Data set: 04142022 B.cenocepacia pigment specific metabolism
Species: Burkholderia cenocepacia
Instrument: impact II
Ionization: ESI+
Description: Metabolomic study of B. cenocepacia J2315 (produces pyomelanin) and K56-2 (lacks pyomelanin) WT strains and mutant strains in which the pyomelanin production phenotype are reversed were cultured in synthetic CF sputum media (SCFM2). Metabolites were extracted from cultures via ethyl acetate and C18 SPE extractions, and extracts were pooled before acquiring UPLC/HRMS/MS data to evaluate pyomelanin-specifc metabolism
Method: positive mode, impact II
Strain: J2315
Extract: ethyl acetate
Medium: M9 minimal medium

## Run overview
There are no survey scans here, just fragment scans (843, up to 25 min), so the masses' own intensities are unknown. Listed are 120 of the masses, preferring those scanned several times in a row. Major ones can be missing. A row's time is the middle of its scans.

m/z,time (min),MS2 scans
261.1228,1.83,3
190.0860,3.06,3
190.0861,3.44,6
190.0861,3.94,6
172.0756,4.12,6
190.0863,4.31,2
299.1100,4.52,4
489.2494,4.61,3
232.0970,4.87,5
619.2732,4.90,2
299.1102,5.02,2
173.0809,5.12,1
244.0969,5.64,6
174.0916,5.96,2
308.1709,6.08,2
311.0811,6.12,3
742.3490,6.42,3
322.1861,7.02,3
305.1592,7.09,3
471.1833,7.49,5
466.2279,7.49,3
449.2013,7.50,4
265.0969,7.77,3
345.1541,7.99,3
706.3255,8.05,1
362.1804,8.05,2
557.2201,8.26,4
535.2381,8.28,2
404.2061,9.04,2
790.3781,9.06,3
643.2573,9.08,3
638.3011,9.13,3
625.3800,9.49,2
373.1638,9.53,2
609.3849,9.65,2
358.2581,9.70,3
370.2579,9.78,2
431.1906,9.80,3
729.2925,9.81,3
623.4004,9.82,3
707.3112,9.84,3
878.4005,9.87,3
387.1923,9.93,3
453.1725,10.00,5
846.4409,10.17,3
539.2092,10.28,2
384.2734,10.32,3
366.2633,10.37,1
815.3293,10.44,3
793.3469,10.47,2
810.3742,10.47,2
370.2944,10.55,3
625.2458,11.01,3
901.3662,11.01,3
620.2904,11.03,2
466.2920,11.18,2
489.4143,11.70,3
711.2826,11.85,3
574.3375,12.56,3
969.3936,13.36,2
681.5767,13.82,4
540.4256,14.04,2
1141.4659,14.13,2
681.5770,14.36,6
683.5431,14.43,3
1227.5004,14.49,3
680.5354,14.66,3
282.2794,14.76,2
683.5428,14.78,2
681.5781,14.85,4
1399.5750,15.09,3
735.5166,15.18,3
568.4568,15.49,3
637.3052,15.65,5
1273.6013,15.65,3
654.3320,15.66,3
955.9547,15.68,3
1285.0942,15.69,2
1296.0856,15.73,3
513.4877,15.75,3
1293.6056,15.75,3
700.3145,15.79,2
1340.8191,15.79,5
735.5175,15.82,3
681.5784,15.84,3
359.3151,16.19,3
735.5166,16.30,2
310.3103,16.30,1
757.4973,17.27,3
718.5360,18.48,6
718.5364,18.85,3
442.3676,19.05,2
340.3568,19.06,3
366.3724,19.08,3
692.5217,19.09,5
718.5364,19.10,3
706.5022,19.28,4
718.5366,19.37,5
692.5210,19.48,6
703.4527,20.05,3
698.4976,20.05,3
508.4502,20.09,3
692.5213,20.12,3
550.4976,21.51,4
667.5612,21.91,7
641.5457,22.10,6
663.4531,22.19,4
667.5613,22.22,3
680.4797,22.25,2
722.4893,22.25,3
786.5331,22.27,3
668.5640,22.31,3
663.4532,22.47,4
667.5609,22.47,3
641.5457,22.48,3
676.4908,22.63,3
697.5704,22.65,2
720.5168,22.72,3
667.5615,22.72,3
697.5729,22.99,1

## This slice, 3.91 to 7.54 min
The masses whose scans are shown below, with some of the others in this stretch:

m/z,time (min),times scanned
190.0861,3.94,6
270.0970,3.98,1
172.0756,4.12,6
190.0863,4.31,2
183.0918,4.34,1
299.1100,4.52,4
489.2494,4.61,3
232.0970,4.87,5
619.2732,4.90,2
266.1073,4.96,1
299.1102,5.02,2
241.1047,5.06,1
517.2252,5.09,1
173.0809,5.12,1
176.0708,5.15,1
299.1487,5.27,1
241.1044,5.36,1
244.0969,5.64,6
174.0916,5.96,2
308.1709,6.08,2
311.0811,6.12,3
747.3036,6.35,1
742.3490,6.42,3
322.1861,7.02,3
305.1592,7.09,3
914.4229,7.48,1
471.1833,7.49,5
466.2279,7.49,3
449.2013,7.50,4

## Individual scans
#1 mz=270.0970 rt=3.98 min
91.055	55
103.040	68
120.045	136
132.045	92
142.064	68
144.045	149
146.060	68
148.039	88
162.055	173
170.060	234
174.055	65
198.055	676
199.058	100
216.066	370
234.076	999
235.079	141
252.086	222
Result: Likely formula C12H15NO6 ([M+H]+, ion C12H16NO6+). (p = 0.97).
Assigned peaks: 91.055: C7H7+ (loss of C5H9NO6); 103.040: C4H7O3+ (loss of C8H9NO3); 120.045: C7H6NO+ (loss of C5H10O5); 132.045: C8H6NO+ (loss of C4H10O5); 144.045: C9H6NO+; 146.060: C9H8NO+ (loss of C3H8O5); 148.039: C8H6NO2+ (loss of C4H10O4); 162.055: C9H8NO2+ (loss of C3H8O4); 170.060: C11H8NO+; 174.055: C10H8NO2+; 198.055: C12H8NO2+; 216.066: C12H10NO3+ (loss of 3 H2O); 234.076: C12H12NO4+ (loss of 2 H2O); 252.086: C12H14NO5+ (loss of H2O)
Ranked candidates for C12H15NO6 [M+H]+: 48% 2-(2,3,4,5-tetrahydroxypent-1-enylamino)benzoic acid, O=C(O)c1ccccc1NC=C(O)C(O)C(O)CO; 13% 2-[(2,3,4-trihydroxyoxolan-2-yl)methylamino]benzoic acid, O=C(O)c1ccccc1NCC1(O)OCC(O)C1O; 6% Nc1c(C(=O)O)cccc1C1OC(CO)C(O)C1O; 4% O=C(O)c1ccccc1NC1OC(CO)C(O)C1O; 4% 2-[(3,4,5-trihydroxyoxan-2-yl)amino]benzoic acid, O=C(O)c1ccccc1NC1OCC(O)C(O)C1O; 25% not listed

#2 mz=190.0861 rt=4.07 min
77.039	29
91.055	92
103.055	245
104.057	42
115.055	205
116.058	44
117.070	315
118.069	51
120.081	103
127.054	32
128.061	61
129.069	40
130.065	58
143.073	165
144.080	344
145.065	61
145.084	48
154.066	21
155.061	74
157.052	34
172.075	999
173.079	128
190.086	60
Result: Likely formula C11H11NO2 ([M+H]+, ion C11H12NO2+). (p = 0.97).
Assigned peaks: 91.055: C7H7+ (loss of C4H5NO2); 103.055: C8H7+ (loss of C3H5NO2); 115.055: C9H7+ (loss of C2H5NO2); 117.070: C9H9+ (loss of C2H3NO2); 120.081: C8H10N+ (loss of C3H2O2); 130.065: C9H8N+ (loss of C2H4O2); 143.073: C10H9N+•; 144.080: C10H10N+ (loss of CH2O2); 145.065: C10H9O+ (loss of CH3NO); 172.075: C11H10NO+ (loss of H2O); 190.086: precursor
Ranked candidates for C11H11NO2 [M+H]+: 15% 3-(2-phenylethenylamino)prop-2-enoic acid, O=C(O)C=CNC=Cc1ccccc1; 85% not listed

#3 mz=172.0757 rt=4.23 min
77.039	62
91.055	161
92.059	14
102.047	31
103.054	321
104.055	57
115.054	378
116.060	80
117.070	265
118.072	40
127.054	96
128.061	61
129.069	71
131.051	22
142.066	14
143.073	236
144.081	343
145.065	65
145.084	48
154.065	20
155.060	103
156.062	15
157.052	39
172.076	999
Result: Composition C11H10NO+; not identified further. (p = 1.00).
Assigned peaks: 77.039: C6H5+ (loss of C5H5NO); 91.055: C7H7+ (loss of C4H3NO); 103.054: C8H7+ (loss of C3H3NO); 115.054: C9H7+ (loss of C2H3NO); 117.070: C9H9+ (loss of C2HNO); 127.054: C10H7+ (loss of CH3NO); 129.069: C10H9+ (loss of HNCO); 143.073: C10H9N+•; 144.081: C10H10N+ (loss of CO); 145.065: C10H9O+ (loss of HCN); 154.065: C11H8N+ (loss of H2O); 157.052: C10H7NO+•; 172.076: precursor

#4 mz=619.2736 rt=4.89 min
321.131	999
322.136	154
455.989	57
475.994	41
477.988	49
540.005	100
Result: Composition C30H44NaO12+; not identified further. (p = 0.91).
Assigned peaks: 321.131: C15H22NaO6+

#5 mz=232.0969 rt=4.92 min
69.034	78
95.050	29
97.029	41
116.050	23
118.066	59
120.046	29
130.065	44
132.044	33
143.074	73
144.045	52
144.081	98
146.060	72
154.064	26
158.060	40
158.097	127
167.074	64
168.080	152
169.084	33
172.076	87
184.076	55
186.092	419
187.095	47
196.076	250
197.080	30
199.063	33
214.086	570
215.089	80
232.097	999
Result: Likely formula C13H13NO3 ([M+H]+, ion C13H14NO3+). (p = 0.86).
Assigned peaks: 69.034: C4H5O+ (loss of C9H9NO2); 95.050: C6H7O+ (loss of C7H7NO2); 97.029: C5H5O2+ (loss of C8H9NO); 116.050: C8H6N+ (loss of C5H8O3); 118.066: C8H8N+ (loss of C5H6O3); 130.065: C9H8N+ (loss of C4H6O3); 132.044: C8H6NO+ (loss of C5H8O2); 143.074: C10H9N+•; 144.045: C9H6NO+ (loss of C4H8O2); 144.081: C10H10N+ (loss of C3H4O3); 146.060: C9H8NO+ (loss of C4H6O2); 158.060: C10H8NO+ (loss of C3H6O2); 158.097: C11H12N+ (loss of C2H2O3); 167.074: C12H9N+•; 172.076: C11H10NO+ (loss of C2H4O2); 184.076: C12H10NO+ (loss of CH4O2); 186.092: C12H12NO+ (loss of CH2O2); 196.076: C13H10NO+ (loss of 2 H2O); 214.086: C13H12NO2+ (loss of H2O); 232.097: precursor

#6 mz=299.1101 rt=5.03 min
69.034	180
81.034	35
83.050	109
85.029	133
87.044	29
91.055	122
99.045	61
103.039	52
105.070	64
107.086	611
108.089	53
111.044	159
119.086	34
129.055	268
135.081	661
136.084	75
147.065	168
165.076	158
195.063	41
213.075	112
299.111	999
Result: Likely formula C12H20O7 ([M+Na]+, ion C12H20NaO7+). (p = 0.80).
Assigned peaks: 69.034: C4H5O+; 81.034: C5H5O+; 83.050: C5H7O+; 85.029: C4H5O2+; 87.044: C4H7O2+; 91.055: C7H7+; 99.045: C5H7O2+; 103.039: C4H7O3+ (loss of C8H13NaO4); 105.070: C8H9+; 107.086: C8H11+ (loss of C4H9NaO7); 111.044: C6H7O2+ (loss of C6H13NaO5); 119.086: C9H11+; 129.055: C6H9O3+ (loss of C6H11NaO4); 135.081: C9H11O+; 147.065: C6H11O4+ (loss of C6H9NaO3); 165.076: C6H13O5+ (loss of C6H7NaO2); 195.063: C8H12NaO4+ (loss of C4H8O3); 213.075: C8H14NaO5+ (loss of C4H6O2); 299.111: precursor
Ranked candidates for C12H20O7 [M+Na]+: 49% 3R-[3R-(3R-Hydroxybutyryloxy)-butyryloxy)buteric acid, CC(O)CC(=O)OC(C)CC(=O)OC(C)CC(=O)O; 51% not listed

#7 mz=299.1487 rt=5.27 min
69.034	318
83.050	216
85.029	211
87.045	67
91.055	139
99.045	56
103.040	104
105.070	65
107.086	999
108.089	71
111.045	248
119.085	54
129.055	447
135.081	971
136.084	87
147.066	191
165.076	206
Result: Likely formula C15H22O6 ([M+H]+, ion C15H23O6+). (p = 0.97).
Assigned peaks: 69.034: C4H5O+; 83.050: C5H7O+; 85.029: C4H5O2+; 87.045: C4H7O2+; 91.055: C7H7+; 99.045: C5H7O2+; 103.040: C4H7O3+ (loss of C11H16O3); 105.070: C8H9+ (loss of C7H14O6); 107.086: C8H11+ (loss of C7H12O6); 111.045: C6H7O2+ (loss of C9H16O4); 119.085: C9H11+ (loss of C6H12O6); 129.055: C6H9O3+ (loss of C9H14O3); 135.081: C9H11O+ (loss of C6H12O5); 147.066: C6H11O4+ (loss of C9H12O2); 165.076: C6H13O5+ (loss of C9H10O)
Ranked candidates for C15H22O6 [M+H]+: 14% Cc1ccc(C2OCC(O)C(C(O)C(O)CO)O2)cc1C; 11% Cc1ccc(C2OC(CO)C(O)C(C(O)CO)O2)cc1C; 5% Cc1ccc(C2OCC(O)C(C(O)C(O)CO)O2)c(C)c1; 70% not listed

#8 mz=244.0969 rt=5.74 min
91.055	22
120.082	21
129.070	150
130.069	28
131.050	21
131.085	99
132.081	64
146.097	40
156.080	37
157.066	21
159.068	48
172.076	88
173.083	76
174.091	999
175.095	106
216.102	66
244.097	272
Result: Composition C14H14NO3+; not identified further. (p = 0.99).
Assigned peaks: 129.070: C10H9+ (loss of C4H5NO3); 131.085: C10H11+ (loss of C4H3NO3); 132.081: C9H10N+ (loss of C5H4O3); 172.076: C11H10NO+ (loss of C3H4O2); 174.091: C11H12NO+ (loss of C3H2O2); 216.102: C13H14NO2+ (loss of CO); 244.097: precursor

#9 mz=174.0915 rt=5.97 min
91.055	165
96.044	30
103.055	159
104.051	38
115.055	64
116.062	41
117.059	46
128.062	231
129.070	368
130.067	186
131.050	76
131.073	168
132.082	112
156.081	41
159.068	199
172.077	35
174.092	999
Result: Composition C11H12NO+; not identified further. (p = 1.00).
Assigned peaks: 91.055: C7H7+ (loss of C4H5NO); 96.044: C5H6NO+ (loss of C6H6); 103.055: C8H7+ (loss of C3H5NO); 104.051: C7H6N+ (loss of C4H6O); 115.055: C9H7+ (loss of C2H5NO); 116.062: C9H8+•; 128.062: C10H8+•; 129.070: C10H9+ (loss of CH3NO); 131.050: C9H7O+ (loss of C2H5N); 131.073: C9H9N+•; 132.082: C9H10N+ (loss of C2H2O); 156.081: C11H10N+ (loss of H2O); 159.068: C10H9NO+•; 174.092: precursor

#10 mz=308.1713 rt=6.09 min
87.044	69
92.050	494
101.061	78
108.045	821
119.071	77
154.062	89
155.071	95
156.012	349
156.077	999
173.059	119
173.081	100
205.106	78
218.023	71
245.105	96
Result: Low-mass fragments fit 119.071 C5H11O3+, 108.045 C6H6NO+, 92.050 C6H6N+, 87.044 C4H7O2+. No formula scored well. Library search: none.

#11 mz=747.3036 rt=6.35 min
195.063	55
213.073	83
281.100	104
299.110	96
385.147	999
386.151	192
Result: Composition C32H52NaO18+; not identified further. (p = 0.99).
Assigned peaks: 195.063: C8H12NaO4+; 213.073: C8H14NaO5+; 281.100: C12H18NaO6+; 299.110: C12H20NaO7+; 385.147: C16H26NaO9+

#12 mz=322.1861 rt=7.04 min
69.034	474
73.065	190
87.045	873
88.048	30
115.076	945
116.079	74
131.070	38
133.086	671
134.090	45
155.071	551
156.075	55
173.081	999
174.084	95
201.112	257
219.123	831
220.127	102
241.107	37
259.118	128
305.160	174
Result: [M+NH4]+ of C14H24O7; best candidate, uncertain: CCOC(=O)CC(C)OC(=O)CC(C)OC(=O)CC(C)O. (p = 0.54). Class: Carboxylic acids and derivatives.
Assigned peaks: 69.034: C4H5O+; 73.065: C4H9O+; 87.045: C4H7O2+; 115.076: C6H11O2+; 133.086: C6H13O3+ (loss of C8H15NO4); 155.071: C8H11O3+; 173.081: C8H13O4+ (loss of C6H15NO3); 201.112: C10H17O4+ (loss of C4H11NO3); 219.123: C10H19O5+ (loss of C4H9NO2); 259.118: C12H19O6+; 305.160: C14H25O7+ (loss of NH3)
Ranked candidates for C14H24O7 [M+NH4]+: 54% CCOC(=O)CC(C)OC(=O)CC(C)OC(=O)CC(C)O; 46% not listed

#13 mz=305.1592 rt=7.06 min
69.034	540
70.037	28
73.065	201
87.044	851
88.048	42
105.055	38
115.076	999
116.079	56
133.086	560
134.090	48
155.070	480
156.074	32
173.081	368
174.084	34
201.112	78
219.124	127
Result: Elutes with scan 12, and together they fit one molecule, C14H24O7, as [M+NH4]+ there and [M+H]+ here. That would make the ion C14H25O7+.
Assigned peaks: 69.034: C4H5O+; 73.065: C4H9O+; 87.044: C4H7O2+; 115.076: C6H11O2+ (loss of C8H14O5); 133.086: C6H13O3+ (loss of C8H12O4); 155.070: C8H11O3+ (loss of C6H14O4); 173.081: C8H13O4+ (loss of C6H12O3); 201.112: C10H17O4+ (loss of C4H8O3); 219.124: C10H19O5+ (loss of C4H6O2)

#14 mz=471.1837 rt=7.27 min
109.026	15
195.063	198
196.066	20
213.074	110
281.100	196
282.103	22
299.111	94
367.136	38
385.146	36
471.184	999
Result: Likely CC(O)CC(=O)OC(C)CC(=O)OC(C)CC(=O)OC(C)CC(=O)OC(C)CC(=O)O (C20H32O11, [M+Na]+). (p = 0.78).
Assigned peaks: 109.026: C4H6NaO2+; 195.063: C8H12NaO4+; 213.074: C8H14NaO5+; 281.100: C12H18NaO6+ (loss of C8H14O5); 299.111: C12H20NaO7+ (loss of C8H12O4); 367.136: C16H24NaO8+ (loss of C4H8O3); 471.184: precursor
Ranked candidates for C20H32O11 [M+Na]+: 78% CC(O)CC(=O)OC(C)CC(=O)OC(C)CC(=O)OC(C)CC(=O)OC(C)CC(=O)O; 22% not listed

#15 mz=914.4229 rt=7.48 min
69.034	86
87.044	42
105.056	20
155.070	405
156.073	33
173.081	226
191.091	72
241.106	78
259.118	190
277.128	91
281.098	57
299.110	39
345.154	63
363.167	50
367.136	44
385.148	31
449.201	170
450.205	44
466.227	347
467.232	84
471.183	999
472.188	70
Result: This mass peaks at the same time as that of scan 14, and together they fit one molecule, C20H32O11, as [M+Na]+ there and [2M+NH4]+ here. Likely CC(O)CC(=O)OC(C)CC(=O)OC(C)CC(=O)OC(C)CC(=O)OC(C)CC(=O)O (C20H32O11, [2M+NH4]+). (p = 0.73). Class: Carboxylic acids and derivatives. Another ion of the same compound would help confirm this.
Assigned peaks: 69.034: C4H5O+; 87.044: C4H7O2+; 155.070: C8H11O3+; 173.081: C8H13O4+; 191.091: C8H15O5+; 259.118: C12H19O6+; 277.128: C12H21O7+; 345.154: C16H25O8+; 363.167: C16H27O9+; 449.201: C30H27NO3+•; 471.183: C29H27O6+

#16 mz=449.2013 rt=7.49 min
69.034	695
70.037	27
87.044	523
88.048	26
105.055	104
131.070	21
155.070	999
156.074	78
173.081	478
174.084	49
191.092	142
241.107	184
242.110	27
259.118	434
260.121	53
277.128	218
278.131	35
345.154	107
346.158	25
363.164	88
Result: This mass peaks at the same time as that of scan 14, and the two masses fit one molecule, C20H32O11, as [M+Na]+ there and [M+H]+ here. That would make the ion C20H33O11+.
Assigned peaks: 69.034: C4H5O+; 87.044: C4H7O2+; 105.055: C4H9O3+; 155.070: C8H11O3+; 173.081: C8H13O4+; 191.092: C8H15O5+; 241.107: C12H17O5+; 259.118: C12H19O6+ (loss of C8H14O5); 277.128: C12H21O7+ (loss of C8H12O4); 345.154: C16H25O8+ (loss of C4H8O3); 363.164: C16H27O9+ (loss of C4H6O2)

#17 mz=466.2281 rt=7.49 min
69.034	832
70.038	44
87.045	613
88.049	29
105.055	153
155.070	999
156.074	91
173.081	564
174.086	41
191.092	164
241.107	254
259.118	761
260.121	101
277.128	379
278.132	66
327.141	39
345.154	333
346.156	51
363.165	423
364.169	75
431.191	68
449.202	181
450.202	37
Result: This mass peaks at the same time as that of scan 14, and the two masses fit one molecule, C20H32O11, as [M+Na]+ there and [M+NH4]+ here. Likely CC(O)CC(=O)OC(C)CC(=O)OC(C)CC(=O)OC(C)CC(=O)OC(C)CC(=O)O (C20H32O11, [M+NH4]+). (p = 0.71). Class: Carboxylic acids and derivatives.
Assigned peaks: 69.034: C4H5O+; 87.045: C4H7O2+; 105.055: C4H9O3+; 155.070: C8H11O3+; 173.081: C8H13O4+; 191.092: C8H15O5+; 241.107: C12H17O5+; 259.118: C12H19O6+; 277.128: C12H21O7+ (loss of C8H15NO4); 345.154: C16H25O8+ (loss of C4H11NO3); 363.165: C16H27O9+ (loss of C4H9NO2); 431.191: C20H31O10+ (loss of H2O + NH3); 449.202: C20H33O11+ (loss of NH3)
Ranked candidates for C20H32O11 [M+NH4]+: 71% CC(O)CC(=O)OC(C)CC(=O)OC(C)CC(=O)OC(C)CC(=O)OC(C)CC(=O)O; 29% not listed

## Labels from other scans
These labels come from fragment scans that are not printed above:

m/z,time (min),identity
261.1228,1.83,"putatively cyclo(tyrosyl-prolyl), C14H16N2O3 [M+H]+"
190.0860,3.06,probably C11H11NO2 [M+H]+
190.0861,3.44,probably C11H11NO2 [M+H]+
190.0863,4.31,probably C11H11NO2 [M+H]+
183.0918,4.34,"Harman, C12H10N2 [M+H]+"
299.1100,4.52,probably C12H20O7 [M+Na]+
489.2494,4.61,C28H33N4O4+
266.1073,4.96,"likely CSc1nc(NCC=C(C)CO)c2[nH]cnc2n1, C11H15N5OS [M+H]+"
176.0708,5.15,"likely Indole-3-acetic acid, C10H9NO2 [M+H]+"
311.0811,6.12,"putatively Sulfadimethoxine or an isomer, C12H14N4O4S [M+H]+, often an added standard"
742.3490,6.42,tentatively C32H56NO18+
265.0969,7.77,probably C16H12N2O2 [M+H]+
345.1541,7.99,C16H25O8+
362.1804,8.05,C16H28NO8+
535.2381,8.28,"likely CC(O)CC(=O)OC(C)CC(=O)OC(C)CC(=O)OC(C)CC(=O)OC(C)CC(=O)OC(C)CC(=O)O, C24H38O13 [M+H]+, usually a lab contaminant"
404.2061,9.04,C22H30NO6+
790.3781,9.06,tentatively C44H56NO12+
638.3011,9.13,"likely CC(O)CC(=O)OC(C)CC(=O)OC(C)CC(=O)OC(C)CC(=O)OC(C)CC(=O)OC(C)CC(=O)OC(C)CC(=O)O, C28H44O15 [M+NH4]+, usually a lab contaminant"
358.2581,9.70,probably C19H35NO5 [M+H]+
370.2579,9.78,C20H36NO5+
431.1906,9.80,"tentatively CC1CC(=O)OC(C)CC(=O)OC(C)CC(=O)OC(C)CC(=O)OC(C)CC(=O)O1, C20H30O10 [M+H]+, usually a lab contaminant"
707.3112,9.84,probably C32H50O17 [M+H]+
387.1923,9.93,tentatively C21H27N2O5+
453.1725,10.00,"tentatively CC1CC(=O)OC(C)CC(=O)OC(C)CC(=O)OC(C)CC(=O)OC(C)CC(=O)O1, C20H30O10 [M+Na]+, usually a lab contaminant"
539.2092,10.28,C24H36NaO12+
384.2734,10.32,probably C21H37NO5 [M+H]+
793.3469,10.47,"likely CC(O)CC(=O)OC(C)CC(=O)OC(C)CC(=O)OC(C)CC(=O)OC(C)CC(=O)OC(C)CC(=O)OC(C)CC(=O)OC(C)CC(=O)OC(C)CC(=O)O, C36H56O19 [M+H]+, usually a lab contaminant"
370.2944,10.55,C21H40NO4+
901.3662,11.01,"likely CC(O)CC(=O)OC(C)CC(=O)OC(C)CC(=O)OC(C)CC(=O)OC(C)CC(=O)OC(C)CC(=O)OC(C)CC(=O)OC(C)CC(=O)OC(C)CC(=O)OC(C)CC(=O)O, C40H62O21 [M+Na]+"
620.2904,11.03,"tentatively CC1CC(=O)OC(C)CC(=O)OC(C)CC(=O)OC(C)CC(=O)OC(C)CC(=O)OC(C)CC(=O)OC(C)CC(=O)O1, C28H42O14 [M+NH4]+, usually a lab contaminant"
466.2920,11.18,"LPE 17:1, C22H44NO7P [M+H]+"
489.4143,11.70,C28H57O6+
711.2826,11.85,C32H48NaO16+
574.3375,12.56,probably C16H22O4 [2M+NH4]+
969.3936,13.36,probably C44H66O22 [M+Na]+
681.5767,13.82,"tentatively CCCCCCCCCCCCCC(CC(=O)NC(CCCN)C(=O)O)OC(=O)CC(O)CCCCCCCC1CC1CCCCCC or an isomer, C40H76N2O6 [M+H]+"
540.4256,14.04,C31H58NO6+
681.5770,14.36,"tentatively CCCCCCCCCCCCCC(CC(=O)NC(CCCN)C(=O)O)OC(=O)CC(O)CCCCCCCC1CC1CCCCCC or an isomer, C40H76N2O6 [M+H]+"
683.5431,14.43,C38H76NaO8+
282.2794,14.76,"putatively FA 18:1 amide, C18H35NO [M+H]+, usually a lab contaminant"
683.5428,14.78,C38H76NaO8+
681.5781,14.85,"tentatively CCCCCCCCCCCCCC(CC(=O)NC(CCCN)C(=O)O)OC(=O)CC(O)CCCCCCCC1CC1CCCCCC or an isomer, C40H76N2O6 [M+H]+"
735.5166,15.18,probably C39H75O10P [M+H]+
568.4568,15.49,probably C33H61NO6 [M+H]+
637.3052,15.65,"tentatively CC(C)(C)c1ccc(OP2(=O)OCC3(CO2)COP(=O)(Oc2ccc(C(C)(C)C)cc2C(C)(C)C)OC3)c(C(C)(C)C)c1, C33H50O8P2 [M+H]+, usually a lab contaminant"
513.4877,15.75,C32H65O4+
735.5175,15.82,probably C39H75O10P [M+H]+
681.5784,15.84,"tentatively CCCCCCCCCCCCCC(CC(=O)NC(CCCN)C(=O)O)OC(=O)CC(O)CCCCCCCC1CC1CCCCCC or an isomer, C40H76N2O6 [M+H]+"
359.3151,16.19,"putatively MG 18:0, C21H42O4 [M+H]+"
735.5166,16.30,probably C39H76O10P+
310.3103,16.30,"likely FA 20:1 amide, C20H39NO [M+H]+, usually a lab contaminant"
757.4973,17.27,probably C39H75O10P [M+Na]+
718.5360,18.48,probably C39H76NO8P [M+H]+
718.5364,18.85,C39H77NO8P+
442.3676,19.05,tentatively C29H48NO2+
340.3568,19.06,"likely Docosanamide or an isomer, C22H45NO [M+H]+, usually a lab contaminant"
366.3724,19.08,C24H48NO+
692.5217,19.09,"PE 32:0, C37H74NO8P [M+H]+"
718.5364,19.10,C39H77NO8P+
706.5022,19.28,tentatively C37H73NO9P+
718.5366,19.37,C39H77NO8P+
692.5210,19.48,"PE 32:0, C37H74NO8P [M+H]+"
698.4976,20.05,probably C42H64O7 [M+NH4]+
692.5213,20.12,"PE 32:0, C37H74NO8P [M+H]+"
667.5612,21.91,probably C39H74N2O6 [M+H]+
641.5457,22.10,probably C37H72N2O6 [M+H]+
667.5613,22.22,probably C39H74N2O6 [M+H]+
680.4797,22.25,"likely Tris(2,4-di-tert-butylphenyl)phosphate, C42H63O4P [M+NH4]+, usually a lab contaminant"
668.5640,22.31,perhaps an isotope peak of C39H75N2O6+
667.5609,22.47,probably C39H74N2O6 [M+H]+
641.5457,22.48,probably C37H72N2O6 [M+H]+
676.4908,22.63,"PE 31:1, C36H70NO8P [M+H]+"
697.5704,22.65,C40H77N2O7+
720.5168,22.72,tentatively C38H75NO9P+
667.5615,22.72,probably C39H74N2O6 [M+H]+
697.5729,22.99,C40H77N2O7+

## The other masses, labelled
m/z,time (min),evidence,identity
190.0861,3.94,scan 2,probably C11H11NO2 [M+H]+
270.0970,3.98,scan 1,probably C12H15NO6 [M+H]+
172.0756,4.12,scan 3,C11H10NO+
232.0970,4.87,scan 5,probably C13H13NO3 [M+H]+
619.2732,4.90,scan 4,C30H44NaO12+
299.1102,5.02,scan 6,probably C12H20O7 [M+Na]+
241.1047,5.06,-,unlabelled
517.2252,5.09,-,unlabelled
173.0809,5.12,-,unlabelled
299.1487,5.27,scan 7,probably C15H22O6 [M+H]+
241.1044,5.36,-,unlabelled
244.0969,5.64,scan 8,C14H14NO3+
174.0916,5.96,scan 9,C11H12NO+
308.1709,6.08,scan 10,unlabelled
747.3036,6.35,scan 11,C32H52NaO18+
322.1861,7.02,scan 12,"tentatively CCOC(=O)CC(C)OC(=O)CC(C)OC(=O)CC(C)O, C14H24O7 [M+NH4]+, usually a lab contaminant"
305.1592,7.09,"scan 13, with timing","probably [M+H]+ of the molecule that gives 322.1861 (tentatively CCOC(=O)CC(C)OC(=O)CC(C)OC(=O)CC(C)O), usually a lab contaminant"
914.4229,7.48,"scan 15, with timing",probably [2M+NH4]+ of the molecule that gives 466.2279 (C20H32O11)
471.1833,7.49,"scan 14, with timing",probably [M+Na]+ of the molecule that gives 466.2279 (C20H32O11)
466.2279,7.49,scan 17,"likely CC(O)CC(=O)OC(C)CC(=O)OC(C)CC(=O)OC(C)CC(=O)OC(C)CC(=O)O, C20H32O11 [M+NH4]+"
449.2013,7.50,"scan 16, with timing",probably [M+H]+ of the molecule that gives 466.2279 (C20H32O11)
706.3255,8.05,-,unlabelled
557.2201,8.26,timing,"probably [M+Na]+ of the molecule that gives 535.2381 (C24H38O13), usually a lab contaminant"
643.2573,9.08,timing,"probably [M+Na]+ of the molecule that gives 638.3011 (C28H44O15), usually a lab contaminant"
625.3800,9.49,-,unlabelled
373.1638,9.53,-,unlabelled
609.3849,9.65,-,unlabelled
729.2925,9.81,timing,probably [M+Na]+ of the molecule that gives 707.3112 (C32H50O17)
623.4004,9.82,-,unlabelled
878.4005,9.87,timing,"probably [2M+NH4]+ of the molecule that gives 431.1906 (C20H30O10), usually a lab contaminant"
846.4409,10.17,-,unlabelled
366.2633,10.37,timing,probably [M+H-H2O]+ of the molecule that gives 384.2734 (C21H37NO5)
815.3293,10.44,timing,"probably [M+Na]+ of the molecule that gives 793.3469 (C36H56O19), usually a lab contaminant"
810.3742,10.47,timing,"probably [M+NH4]+ of the molecule that gives 793.3469 (C36H56O19), usually a lab contaminant"
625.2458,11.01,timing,"probably [M+Na]+ of the molecule that gives 620.2904 (C28H42O14), usually a lab contaminant"
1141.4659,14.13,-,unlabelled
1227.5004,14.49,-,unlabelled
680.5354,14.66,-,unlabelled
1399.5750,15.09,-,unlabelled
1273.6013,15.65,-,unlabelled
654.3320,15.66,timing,"probably [M+NH4]+ of the molecule that gives 637.3052 (C33H50O8P2), usually a lab contaminant"
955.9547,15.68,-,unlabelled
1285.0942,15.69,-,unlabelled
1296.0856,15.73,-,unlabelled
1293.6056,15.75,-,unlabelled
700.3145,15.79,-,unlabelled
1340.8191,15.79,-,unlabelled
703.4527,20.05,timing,probably [M+Na]+ of the molecule that gives 698.4976 (C42H64O7)
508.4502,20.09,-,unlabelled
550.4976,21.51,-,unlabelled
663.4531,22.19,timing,"probably [M+H]+ of the molecule that gives 680.4797 (likely Tris(2,4-di-tert-butylphenyl)phosphate), usually a lab contaminant"
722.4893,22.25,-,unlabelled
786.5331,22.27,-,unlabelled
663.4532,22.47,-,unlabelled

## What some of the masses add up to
- At 7.02 min, 2 masses probably come from one molecule, tentatively CCOC(=O)CC(C)OC(=O)CC(C)OC(=O)CC(C)O (C14H24O7), usually a lab contaminant: 322.1861 [M+NH4]+ and 305.1592 [M+H]+.
- At 7.49 min, 4 masses probably come from one molecule, likely CC(O)CC(=O)OC(C)CC(=O)OC(C)CC(=O)OC(C)CC(=O)OC(C)CC(=O)O (C20H32O11): 466.2279 [M+NH4]+, 449.2013 [M+H]+, 471.1833 [M+Na]+ and 914.4229 [2M+NH4]+.
- At 8.28 min, 2 masses probably come from one molecule, likely CC(O)CC(=O)OC(C)CC(=O)OC(C)CC(=O)OC(C)CC(=O)OC(C)CC(=O)OC(C)CC(=O)O (C24H38O13), usually a lab contaminant: 535.2381 [M+H]+ and 557.2201 [M+Na]+.
- At 9.13 min, 2 masses probably come from one molecule, likely CC(O)CC(=O)OC(C)CC(=O)OC(C)CC(=O)OC(C)CC(=O)OC(C)CC(=O)OC(C)CC(=O)OC(C)CC(=O)O (C28H44O15), usually a lab contaminant: 638.3011 [M+NH4]+ and 643.2573 [M+Na]+.
- At 9.80 min, 2 masses probably come from one molecule, tentatively CC1CC(=O)OC(C)CC(=O)OC(C)CC(=O)OC(C)CC(=O)OC(C)CC(=O)O1 (C20H30O10), usually a lab contaminant: 431.1906 [M+H]+ and 878.4005 [2M+NH4]+.
- At 9.84 min, 2 masses probably come from one molecule, C32H50O17: 707.3112 [M+H]+ and 729.2925 [M+Na]+.
- At 10.32 min, 2 masses probably come from one molecule, C21H37NO5: 384.2734 [M+H]+ and 366.2633 [M+H-H2O]+.
- At 10.47 min, 3 masses probably come from one molecule, likely CC(O)CC(=O)OC(C)CC(=O)OC(C)CC(=O)OC(C)CC(=O)OC(C)CC(=O)OC(C)CC(=O)OC(C)CC(=O)OC(C)CC(=O)OC(C)CC(=O)O (C36H56O19), usually a lab contaminant: 793.3469 [M+H]+, 815.3293 [M+Na]+ and 810.3742 [M+NH4]+.
- At 11.03 min, 2 masses probably come from one molecule, tentatively CC1CC(=O)OC(C)CC(=O)OC(C)CC(=O)OC(C)CC(=O)OC(C)CC(=O)OC(C)CC(=O)OC(C)CC(=O)O1 (C28H42O14), usually a lab contaminant: 620.2904 [M+NH4]+ and 625.2458 [M+Na]+.
- At 15.65 min, 2 masses probably come from one molecule, tentatively CC(C)(C)c1ccc(OP2(=O)OCC3(CO2)COP(=O)(Oc2ccc(C(C)(C)C)cc2C(C)(C)C)OC3)c(C(C)(C)C)c1 (C33H50O8P2), usually a lab contaminant: 637.3052 [M+H]+ and 654.3320 [M+NH4]+.
- At 20.05 min, 2 masses probably come from one molecule, C42H64O7: 698.4976 [M+NH4]+ and 703.4527 [M+Na]+.
- At 22.25 min, 2 masses probably come from one molecule, likely Tris(2,4-di-tert-butylphenyl)phosphate (C42H63O4P), usually a lab contaminant: 680.4797 [M+NH4]+ and 663.4531 [M+H]+.